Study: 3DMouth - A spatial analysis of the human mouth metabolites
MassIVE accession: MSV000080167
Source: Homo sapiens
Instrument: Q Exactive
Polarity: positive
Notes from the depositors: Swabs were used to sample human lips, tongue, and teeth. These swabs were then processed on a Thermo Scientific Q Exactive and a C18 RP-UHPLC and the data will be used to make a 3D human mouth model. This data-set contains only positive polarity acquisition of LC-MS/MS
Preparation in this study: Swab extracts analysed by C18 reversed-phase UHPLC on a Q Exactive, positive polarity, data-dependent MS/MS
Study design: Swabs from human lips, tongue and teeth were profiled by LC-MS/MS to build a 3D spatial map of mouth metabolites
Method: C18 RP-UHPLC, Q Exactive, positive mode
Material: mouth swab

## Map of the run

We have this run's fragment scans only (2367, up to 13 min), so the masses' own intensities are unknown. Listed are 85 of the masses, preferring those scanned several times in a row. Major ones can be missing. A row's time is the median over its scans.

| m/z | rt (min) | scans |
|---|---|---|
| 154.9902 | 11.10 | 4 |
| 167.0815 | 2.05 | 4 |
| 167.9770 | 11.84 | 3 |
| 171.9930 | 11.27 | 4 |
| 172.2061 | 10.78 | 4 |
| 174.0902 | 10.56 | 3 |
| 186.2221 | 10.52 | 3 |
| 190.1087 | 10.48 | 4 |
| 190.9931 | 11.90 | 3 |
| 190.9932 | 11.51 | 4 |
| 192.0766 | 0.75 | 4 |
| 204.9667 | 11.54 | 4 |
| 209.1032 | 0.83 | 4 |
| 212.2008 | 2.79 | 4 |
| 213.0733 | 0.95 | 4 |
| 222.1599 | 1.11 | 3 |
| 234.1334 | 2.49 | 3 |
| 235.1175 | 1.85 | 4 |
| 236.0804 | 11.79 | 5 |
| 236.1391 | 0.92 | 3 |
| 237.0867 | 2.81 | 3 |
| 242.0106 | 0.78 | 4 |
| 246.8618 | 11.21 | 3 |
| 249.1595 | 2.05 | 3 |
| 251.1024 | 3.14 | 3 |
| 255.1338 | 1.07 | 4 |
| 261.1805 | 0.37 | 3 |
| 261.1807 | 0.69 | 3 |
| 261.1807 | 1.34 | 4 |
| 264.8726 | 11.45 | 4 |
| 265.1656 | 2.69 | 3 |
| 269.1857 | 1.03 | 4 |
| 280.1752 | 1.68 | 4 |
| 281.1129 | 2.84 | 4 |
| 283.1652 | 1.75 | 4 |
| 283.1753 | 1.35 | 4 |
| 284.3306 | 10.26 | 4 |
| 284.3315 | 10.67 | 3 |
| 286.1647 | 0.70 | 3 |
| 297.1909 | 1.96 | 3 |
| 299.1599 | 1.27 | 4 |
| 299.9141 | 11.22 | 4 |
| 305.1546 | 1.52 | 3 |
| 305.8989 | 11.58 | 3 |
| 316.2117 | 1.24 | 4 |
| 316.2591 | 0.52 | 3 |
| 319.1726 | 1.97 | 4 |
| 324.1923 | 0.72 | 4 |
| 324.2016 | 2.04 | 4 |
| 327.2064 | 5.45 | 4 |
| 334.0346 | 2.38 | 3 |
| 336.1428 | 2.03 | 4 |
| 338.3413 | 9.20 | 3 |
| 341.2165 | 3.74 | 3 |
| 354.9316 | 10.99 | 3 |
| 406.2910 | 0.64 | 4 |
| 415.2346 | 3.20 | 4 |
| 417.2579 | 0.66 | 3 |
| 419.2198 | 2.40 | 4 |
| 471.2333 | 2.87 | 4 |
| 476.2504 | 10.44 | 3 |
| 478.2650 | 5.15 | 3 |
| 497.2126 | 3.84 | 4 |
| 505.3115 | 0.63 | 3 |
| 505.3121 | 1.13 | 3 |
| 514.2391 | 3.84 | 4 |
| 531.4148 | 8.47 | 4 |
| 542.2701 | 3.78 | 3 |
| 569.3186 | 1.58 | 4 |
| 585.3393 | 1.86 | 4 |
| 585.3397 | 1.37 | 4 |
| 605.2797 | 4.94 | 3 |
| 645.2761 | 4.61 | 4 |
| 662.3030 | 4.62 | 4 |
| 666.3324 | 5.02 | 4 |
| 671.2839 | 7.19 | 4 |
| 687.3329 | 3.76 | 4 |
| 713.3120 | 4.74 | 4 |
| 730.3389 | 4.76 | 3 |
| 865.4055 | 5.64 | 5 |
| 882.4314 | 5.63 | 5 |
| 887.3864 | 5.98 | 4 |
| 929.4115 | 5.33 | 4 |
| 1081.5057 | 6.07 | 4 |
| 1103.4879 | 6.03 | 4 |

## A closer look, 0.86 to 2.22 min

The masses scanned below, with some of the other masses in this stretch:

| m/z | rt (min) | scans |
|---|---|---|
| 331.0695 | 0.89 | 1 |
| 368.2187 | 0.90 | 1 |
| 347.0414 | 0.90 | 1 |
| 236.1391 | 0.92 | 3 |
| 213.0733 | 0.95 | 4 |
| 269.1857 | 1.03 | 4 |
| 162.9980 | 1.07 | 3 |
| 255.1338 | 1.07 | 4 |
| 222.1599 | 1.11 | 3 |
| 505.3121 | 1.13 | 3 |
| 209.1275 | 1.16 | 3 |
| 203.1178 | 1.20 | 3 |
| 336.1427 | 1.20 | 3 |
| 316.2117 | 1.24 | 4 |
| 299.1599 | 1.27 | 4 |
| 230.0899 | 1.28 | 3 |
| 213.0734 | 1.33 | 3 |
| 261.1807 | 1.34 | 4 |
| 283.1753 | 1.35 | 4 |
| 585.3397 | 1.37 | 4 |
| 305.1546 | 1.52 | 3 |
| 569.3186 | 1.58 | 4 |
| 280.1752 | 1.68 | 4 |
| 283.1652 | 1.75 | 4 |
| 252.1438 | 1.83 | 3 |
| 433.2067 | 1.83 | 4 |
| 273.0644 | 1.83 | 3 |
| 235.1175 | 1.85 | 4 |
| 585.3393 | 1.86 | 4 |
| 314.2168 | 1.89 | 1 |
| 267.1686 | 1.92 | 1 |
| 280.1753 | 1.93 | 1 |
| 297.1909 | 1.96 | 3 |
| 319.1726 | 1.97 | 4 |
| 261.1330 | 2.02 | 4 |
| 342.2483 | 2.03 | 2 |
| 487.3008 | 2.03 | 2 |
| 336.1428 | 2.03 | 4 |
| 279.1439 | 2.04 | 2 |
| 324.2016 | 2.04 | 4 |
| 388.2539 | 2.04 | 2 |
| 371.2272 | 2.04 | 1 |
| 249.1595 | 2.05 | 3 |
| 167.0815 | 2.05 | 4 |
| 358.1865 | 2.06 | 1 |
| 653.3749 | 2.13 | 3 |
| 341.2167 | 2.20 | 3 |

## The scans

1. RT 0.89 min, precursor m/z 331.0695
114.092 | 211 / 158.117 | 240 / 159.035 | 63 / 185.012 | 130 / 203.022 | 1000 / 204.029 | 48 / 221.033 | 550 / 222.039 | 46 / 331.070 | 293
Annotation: Formula candidates: C12H16N2O7P+ 0.40. Precursor loses C6H10O4 to 185.012.

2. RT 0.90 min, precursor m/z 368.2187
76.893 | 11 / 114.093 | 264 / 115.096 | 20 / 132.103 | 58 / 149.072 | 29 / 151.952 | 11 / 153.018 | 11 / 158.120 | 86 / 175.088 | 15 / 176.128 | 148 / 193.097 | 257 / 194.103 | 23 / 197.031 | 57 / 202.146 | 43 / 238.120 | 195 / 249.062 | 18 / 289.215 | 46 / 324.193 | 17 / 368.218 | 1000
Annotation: Formula candidates: C18H30N3O5+ 0.24. By mass alone: 158.120 C8H16NO2+.

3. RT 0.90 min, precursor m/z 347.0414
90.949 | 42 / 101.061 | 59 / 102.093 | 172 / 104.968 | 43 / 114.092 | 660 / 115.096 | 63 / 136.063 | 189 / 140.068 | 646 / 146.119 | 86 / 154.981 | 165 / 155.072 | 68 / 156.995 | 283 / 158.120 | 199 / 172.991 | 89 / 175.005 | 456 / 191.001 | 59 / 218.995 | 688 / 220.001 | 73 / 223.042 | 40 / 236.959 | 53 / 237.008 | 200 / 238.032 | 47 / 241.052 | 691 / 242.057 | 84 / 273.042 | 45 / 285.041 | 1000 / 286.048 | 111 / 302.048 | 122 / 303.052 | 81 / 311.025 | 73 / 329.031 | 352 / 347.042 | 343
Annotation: Likely iron adduct ion: FeC12H19O8+. A better scan would help confirm this. (p = 0.73)

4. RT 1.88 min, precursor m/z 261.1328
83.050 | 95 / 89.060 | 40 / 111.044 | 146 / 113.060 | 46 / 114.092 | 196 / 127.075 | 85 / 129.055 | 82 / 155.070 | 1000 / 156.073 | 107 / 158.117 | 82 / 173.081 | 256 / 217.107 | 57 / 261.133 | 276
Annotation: Likely magnesium adduct ion: MgC12H19N3O2+. (p = 0.65)

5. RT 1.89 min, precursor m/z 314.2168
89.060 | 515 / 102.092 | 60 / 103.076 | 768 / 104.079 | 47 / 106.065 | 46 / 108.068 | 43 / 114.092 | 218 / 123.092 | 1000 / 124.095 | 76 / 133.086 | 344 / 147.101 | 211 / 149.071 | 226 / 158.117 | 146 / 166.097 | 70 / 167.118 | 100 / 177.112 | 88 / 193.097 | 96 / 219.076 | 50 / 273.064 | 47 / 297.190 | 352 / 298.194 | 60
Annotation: The ion is C13H32NO7+. (p = 1.00).
Annotated peaks: 89.060 C4H9O2+; 103.076 C5H11O2+; 133.086 C6H13O3+; 147.101 C7H15O3+; 158.117 C8H16NO2+; 297.190 C13H29O7+ (loss of NH3)

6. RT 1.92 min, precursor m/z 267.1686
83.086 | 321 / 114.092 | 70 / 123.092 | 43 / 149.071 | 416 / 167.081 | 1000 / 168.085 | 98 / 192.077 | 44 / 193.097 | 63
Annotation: Ion formula probably C14H23N2O3+. (p = 0.86).
Annotated peaks: 83.086 C6H11+ (loss of C8H12N2O3); 114.092 C6H12NO+ (loss of C8H11NO2); 123.092 C7H11N2+ (loss of C7H12O3); 149.071 C8H9N2O+ (loss of C6H14O2); 167.081 C8H11N2O2+ (loss of C6H12O); 193.097 C10H13N2O2+ (loss of C4H10O)

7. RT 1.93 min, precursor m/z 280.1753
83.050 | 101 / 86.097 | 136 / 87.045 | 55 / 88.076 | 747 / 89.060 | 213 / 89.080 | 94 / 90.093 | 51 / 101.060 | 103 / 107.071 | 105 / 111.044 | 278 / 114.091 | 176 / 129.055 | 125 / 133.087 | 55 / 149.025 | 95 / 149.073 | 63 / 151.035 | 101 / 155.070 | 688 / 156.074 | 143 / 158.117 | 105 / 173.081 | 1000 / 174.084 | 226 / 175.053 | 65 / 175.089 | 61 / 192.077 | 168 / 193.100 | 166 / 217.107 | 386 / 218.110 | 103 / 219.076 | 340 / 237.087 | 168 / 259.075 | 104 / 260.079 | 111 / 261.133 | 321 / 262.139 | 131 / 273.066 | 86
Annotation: Ion formula probably C12H26NO6+. A better scan would help confirm this. Much of the strong signal is not assigned to this ion.

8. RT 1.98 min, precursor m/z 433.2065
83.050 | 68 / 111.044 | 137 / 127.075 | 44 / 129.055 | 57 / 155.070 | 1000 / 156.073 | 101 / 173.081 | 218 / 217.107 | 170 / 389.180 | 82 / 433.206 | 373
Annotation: [M+H]+ of C20H32O10; best candidate, uncertain: 1,4,7,14,17,20-hexaoxacyclohexacosane-8,13,21,26-tetrone, O=C1CCCCC(=O)OCCOCCOC(=O)CCCCC(=O)OCCOCCO1. (p = 0.67).
Structure candidates for C20H32O10 [M+H]+, most likely first: 0.67 1,4,7,14,17,20-hexaoxacyclohexacosane-8,13,21,26-tetrone, O=C1CCCCC(=O)OCCOCCOC(=O)CCCCC(=O)OCCOCCO1; 0.33 other
Annotated peaks: 83.050 C5H7O+; 111.044 C6H7O2+; 127.075 C7H11O2+; 129.055 C6H9O3+; 217.107 C10H17O5+; 389.180 C18H29O9+ (loss of C2H4O); 433.206 precursor

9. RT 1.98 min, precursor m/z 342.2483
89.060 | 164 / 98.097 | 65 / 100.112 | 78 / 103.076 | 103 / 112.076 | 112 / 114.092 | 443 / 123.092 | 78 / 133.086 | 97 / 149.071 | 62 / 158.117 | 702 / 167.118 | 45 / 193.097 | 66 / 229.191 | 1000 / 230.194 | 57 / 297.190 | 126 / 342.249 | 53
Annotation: Ion formula probably C15H36NO7+. A better scan would help confirm this. (p = 0.72).
Annotated peaks: 89.060 C4H9O2+; 103.076 C5H11O2+; 133.086 C6H13O3+; 158.117 C8H16NO2+; 297.190 C13H29O7+ (loss of C2H7N); 342.249 precursor

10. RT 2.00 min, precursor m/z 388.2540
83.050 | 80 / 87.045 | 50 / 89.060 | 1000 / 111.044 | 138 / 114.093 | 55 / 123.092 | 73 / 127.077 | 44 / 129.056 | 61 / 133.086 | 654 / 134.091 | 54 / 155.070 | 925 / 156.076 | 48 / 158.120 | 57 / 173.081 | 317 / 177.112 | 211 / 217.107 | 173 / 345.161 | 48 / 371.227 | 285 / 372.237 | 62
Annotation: [M+NH4]+ of C16H34O9; best candidate, uncertain: Octaethylene glycol, OCCOCCOCCOCCOCCOCCOCCOCCO. (p = 0.54).
Structure candidates for C16H34O9 [M+NH4]+, most likely first: 0.54 Octaethylene glycol, OCCOCCOCCOCCOCCOCCOCCOCCO; 0.46 other
Annotated peaks: 83.050 C5H7O+; 87.045 C4H7O2+; 89.060 C4H9O2+; 111.044 C6H7O2+; 127.077 C7H11O2+; 129.056 C6H9O3+; 133.086 C6H13O3+; 158.120 C8H16NO2+; 177.112 C8H17O4+; 371.227 C16H35O9+ (loss of NH3)

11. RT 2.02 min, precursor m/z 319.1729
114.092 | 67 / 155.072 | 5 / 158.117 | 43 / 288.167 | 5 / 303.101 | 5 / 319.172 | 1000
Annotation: The ion is C13H28NaO7+. Another ion of the same compound would help confirm this.

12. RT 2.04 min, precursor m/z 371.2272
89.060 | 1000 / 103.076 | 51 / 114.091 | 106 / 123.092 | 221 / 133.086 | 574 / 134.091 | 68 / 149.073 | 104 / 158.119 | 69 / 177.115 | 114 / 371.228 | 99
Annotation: Comes out with scan 10, and together they fit one molecule, C16H34O9, as [M+NH4]+ there and [M+H]+ here. Tentatively Octaethylene glycol, OCCOCCOCCOCCOCCOCCOCCOCCO or a related isomer (C16H34O9, [M+H]+). Another ion of the same compound would help confirm this. (p = 0.52).
Annotated peaks: 89.060 C4H9O2+; 103.076 C5H11O2+; 133.086 C6H13O3+; 371.228 precursor

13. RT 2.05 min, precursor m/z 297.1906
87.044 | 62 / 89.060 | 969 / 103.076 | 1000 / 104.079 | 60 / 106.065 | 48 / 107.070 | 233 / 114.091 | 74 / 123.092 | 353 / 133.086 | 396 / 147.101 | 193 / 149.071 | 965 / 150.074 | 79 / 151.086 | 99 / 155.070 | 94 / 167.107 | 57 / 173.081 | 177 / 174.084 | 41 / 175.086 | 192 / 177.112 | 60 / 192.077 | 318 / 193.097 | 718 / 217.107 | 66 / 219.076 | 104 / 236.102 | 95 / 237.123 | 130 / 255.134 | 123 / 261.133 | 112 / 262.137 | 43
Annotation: Tentatively hexaethylene glycol monomethyl ether, COCCOCCOCCOCCOCCOCCO or a related isomer (C13H28O7, [M+H]+). Much of the strong signal is not assigned to this ion.

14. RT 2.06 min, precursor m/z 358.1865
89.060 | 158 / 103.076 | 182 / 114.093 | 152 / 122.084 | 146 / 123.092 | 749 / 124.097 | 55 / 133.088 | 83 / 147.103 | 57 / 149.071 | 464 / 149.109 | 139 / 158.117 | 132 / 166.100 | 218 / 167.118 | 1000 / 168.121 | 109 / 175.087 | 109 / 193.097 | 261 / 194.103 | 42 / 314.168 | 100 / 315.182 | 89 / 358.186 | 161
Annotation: C18H24N5O3+; most likely C18H23N5O3 as [M+H]+. No structure assigned. (p = 0.86).
Annotated peaks: 103.076 C5H11O2+; 114.093 C6H12NO+; 123.092 C7H11N2+; 147.103 C7H15O3+; 149.071 C8H9N2O+; 149.109 C9H13N2+; 158.117 C8H16NO2+; 167.118 C9H15N2O+ (loss of C9H9N3O2); 175.087 C10H11N2O+ (loss of C8H13N3O2); 193.097 C10H13N2O2+ (loss of C8H11N3O); 194.103 C8H12N5O+ (loss of C10H12O2); 315.182 C17H23N4O2+ (loss of HNCO); 358.186 precursor

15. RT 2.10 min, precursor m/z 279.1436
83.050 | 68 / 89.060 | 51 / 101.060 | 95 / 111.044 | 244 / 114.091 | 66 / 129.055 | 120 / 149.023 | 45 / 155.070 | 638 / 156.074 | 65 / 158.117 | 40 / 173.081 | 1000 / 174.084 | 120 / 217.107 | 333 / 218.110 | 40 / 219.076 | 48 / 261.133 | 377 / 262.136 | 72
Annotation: Tentatively O=C(CCCCC(=O)OCCOCCO)OCCO or a related isomer (C12H22O7, [M+H]+). (p = 0.52). Class: Fatty Acyls.
Structure candidates for C12H22O7 [M+H]+, most likely first: 0.27 O=C(CCCCC(=O)OCCOCCO)OCCO; 0.03 6-[2-[2-(2-hydroxyethoxy)ethoxy]ethoxy]-6-oxohexanoic acid, O=C(O)CCCCC(=O)OCCOCCOCCO; 0.70 other
Annotated peaks: 83.050 C5H7O+ (loss of C7H16O6); 89.060 C4H9O2+ (loss of C8H14O5); 101.060 C5H9O2+ (loss of C7H14O5); 111.044 C6H7O2+; 129.055 C6H9O3+ (loss of C6H14O4); 149.023 C8H5O3+; 217.107 C10H17O5+ (loss of C2H6O2); 261.133 C12H21O6+ (loss of H2O)

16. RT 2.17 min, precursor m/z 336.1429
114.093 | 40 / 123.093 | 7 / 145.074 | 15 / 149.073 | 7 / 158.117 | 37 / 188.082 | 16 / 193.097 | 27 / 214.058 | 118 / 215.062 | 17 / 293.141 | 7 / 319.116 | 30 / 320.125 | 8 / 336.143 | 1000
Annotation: C16H19N5NaO2+; most likely C16H19N5O2 as [M+Na]+. No structure assigned. (p = 0.89).
Annotated peaks: 114.093 C6H12NO+; 123.093 C7H11N2+; 149.073 C8H9N2O+ (loss of C8H10N3NaO); 158.117 C8H16NO2+ (loss of C8H3N4Na); 214.058 C9H9N3NaO2+ (loss of C7H10N2); 293.141 C15H18N4NaO+ (loss of HNCO); 319.116 C16H16N4NaO2+ (loss of NH3); 336.143 precursor

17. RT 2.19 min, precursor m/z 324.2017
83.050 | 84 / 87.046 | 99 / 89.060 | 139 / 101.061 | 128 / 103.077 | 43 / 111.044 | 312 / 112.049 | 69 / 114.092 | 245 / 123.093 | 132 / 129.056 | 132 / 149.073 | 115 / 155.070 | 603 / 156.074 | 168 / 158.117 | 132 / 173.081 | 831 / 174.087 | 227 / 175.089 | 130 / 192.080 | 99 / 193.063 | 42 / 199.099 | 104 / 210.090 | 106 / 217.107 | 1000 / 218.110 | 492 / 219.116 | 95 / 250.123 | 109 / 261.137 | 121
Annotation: The ion is C14H30NO7+. (p = 0.97).
Annotated peaks: 83.050 C5H7O+; 87.046 C4H7O2+; 89.060 C4H9O2+; 101.061 C5H9O2+; 103.077 C5H11O2+; 111.044 C6H7O2+; 129.056 C6H9O3+; 158.117 C8H16NO2+ (loss of C6H14O5)

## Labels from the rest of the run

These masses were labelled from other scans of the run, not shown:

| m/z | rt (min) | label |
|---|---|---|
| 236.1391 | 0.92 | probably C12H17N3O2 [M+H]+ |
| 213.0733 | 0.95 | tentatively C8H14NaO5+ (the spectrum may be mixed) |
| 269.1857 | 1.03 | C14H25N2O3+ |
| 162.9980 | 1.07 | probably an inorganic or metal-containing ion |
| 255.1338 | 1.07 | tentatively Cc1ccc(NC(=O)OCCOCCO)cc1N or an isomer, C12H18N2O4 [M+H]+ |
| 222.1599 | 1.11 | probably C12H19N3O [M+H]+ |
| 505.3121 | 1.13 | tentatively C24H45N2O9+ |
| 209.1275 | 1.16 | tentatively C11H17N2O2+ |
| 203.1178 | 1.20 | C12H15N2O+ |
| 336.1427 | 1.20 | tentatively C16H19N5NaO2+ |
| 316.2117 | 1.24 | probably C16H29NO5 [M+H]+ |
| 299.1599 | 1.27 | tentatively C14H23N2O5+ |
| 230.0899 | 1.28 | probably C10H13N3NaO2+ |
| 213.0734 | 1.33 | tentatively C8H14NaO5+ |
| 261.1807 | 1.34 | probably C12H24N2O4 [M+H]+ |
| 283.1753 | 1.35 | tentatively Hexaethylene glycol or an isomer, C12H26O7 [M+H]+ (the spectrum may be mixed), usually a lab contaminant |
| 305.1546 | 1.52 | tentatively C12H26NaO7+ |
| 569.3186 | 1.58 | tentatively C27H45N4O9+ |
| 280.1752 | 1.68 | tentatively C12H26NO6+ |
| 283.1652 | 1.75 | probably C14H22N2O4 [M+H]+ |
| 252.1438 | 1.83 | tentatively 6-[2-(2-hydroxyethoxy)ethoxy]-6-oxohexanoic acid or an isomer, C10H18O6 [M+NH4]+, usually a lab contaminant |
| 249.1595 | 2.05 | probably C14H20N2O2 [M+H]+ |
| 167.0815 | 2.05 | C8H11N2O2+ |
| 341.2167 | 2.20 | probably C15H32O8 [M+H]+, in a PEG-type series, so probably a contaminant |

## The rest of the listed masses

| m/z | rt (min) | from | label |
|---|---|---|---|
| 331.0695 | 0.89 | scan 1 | unknown |
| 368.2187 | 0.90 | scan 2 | unknown |
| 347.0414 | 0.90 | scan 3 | probably an iron adduct ion |
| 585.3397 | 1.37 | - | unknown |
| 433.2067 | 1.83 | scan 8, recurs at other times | tentatively 1,4,7,14,17,20-hexaoxacyclohexacosane-8,13,21,26-tetrone, C20H32O10 [M+H]+, usually a lab contaminant (perhaps background, or a peak's tail) |
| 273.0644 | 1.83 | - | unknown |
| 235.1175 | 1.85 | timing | probably [M+H]+ of the molecule that gives 252.1438 (C10H18O6), usually a lab contaminant |
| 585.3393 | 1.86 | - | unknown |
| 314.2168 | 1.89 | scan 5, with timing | probably [M+NH4]+ of the molecule that gives 297.1909 (tentatively hexaethylene glycol monomethyl ether or an isomer), usually a lab contaminant |
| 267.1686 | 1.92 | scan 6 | tentatively C14H23N2O3+ |
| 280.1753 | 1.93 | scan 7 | tentatively C12H26NO6+ (the spectrum may be mixed) |
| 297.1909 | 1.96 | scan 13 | tentatively hexaethylene glycol monomethyl ether or an isomer, C13H28O7 [M+H]+ (the spectrum may be mixed), usually a lab contaminant |
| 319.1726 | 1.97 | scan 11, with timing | probably [M+Na]+ of the molecule that gives 297.1909 (tentatively hexaethylene glycol monomethyl ether or an isomer), usually a lab contaminant |
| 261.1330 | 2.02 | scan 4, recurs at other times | probably a magnesium adduct ion (perhaps background, or a peak's tail) |
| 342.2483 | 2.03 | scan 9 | tentatively C15H36NO7+, in a PEG-type series, so probably a contaminant |
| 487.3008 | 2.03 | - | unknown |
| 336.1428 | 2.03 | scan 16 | probably C16H19N5O2 [M+Na]+ |
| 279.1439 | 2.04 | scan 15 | tentatively O=C(CCCCC(=O)OCCOCCO)OCCO or an isomer, C12H22O7 [M+H]+, usually a lab contaminant |
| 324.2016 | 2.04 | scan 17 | C14H30NO7+ |
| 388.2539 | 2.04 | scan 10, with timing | probably [M+NH4]+ of the molecule that gives 371.2272 (tentatively Octaethylene glycol or an isomer), usually a lab contaminant |
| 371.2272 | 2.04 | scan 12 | tentatively Octaethylene glycol or an isomer, C16H34O9 [M+H]+, usually a lab contaminant |
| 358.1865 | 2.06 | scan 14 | probably C18H23N5O3 [M+H]+ |
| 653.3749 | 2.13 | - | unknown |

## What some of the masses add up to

- At 1.83 min, 2 masses probably come from one molecule, tentatively 6-[2-(2-hydroxyethoxy)ethoxy]-6-oxohexanoic acid or an isomer (C10H18O6), usually a lab contaminant: 252.1438 [M+NH4]+ and 235.1175 [M+H]+.
- At 1.96 min, 3 masses probably come from one molecule, tentatively hexaethylene glycol monomethyl ether or an isomer (C13H28O7), usually a lab contaminant: 297.1909 [M+H]+, 319.1726 [M+Na]+ and 314.2168 [M+NH4]+.
- At 2.04 min, 2 masses probably come from one molecule, tentatively Octaethylene glycol or an isomer (C16H34O9), usually a lab contaminant: 371.2272 [M+H]+ and 388.2539 [M+NH4]+.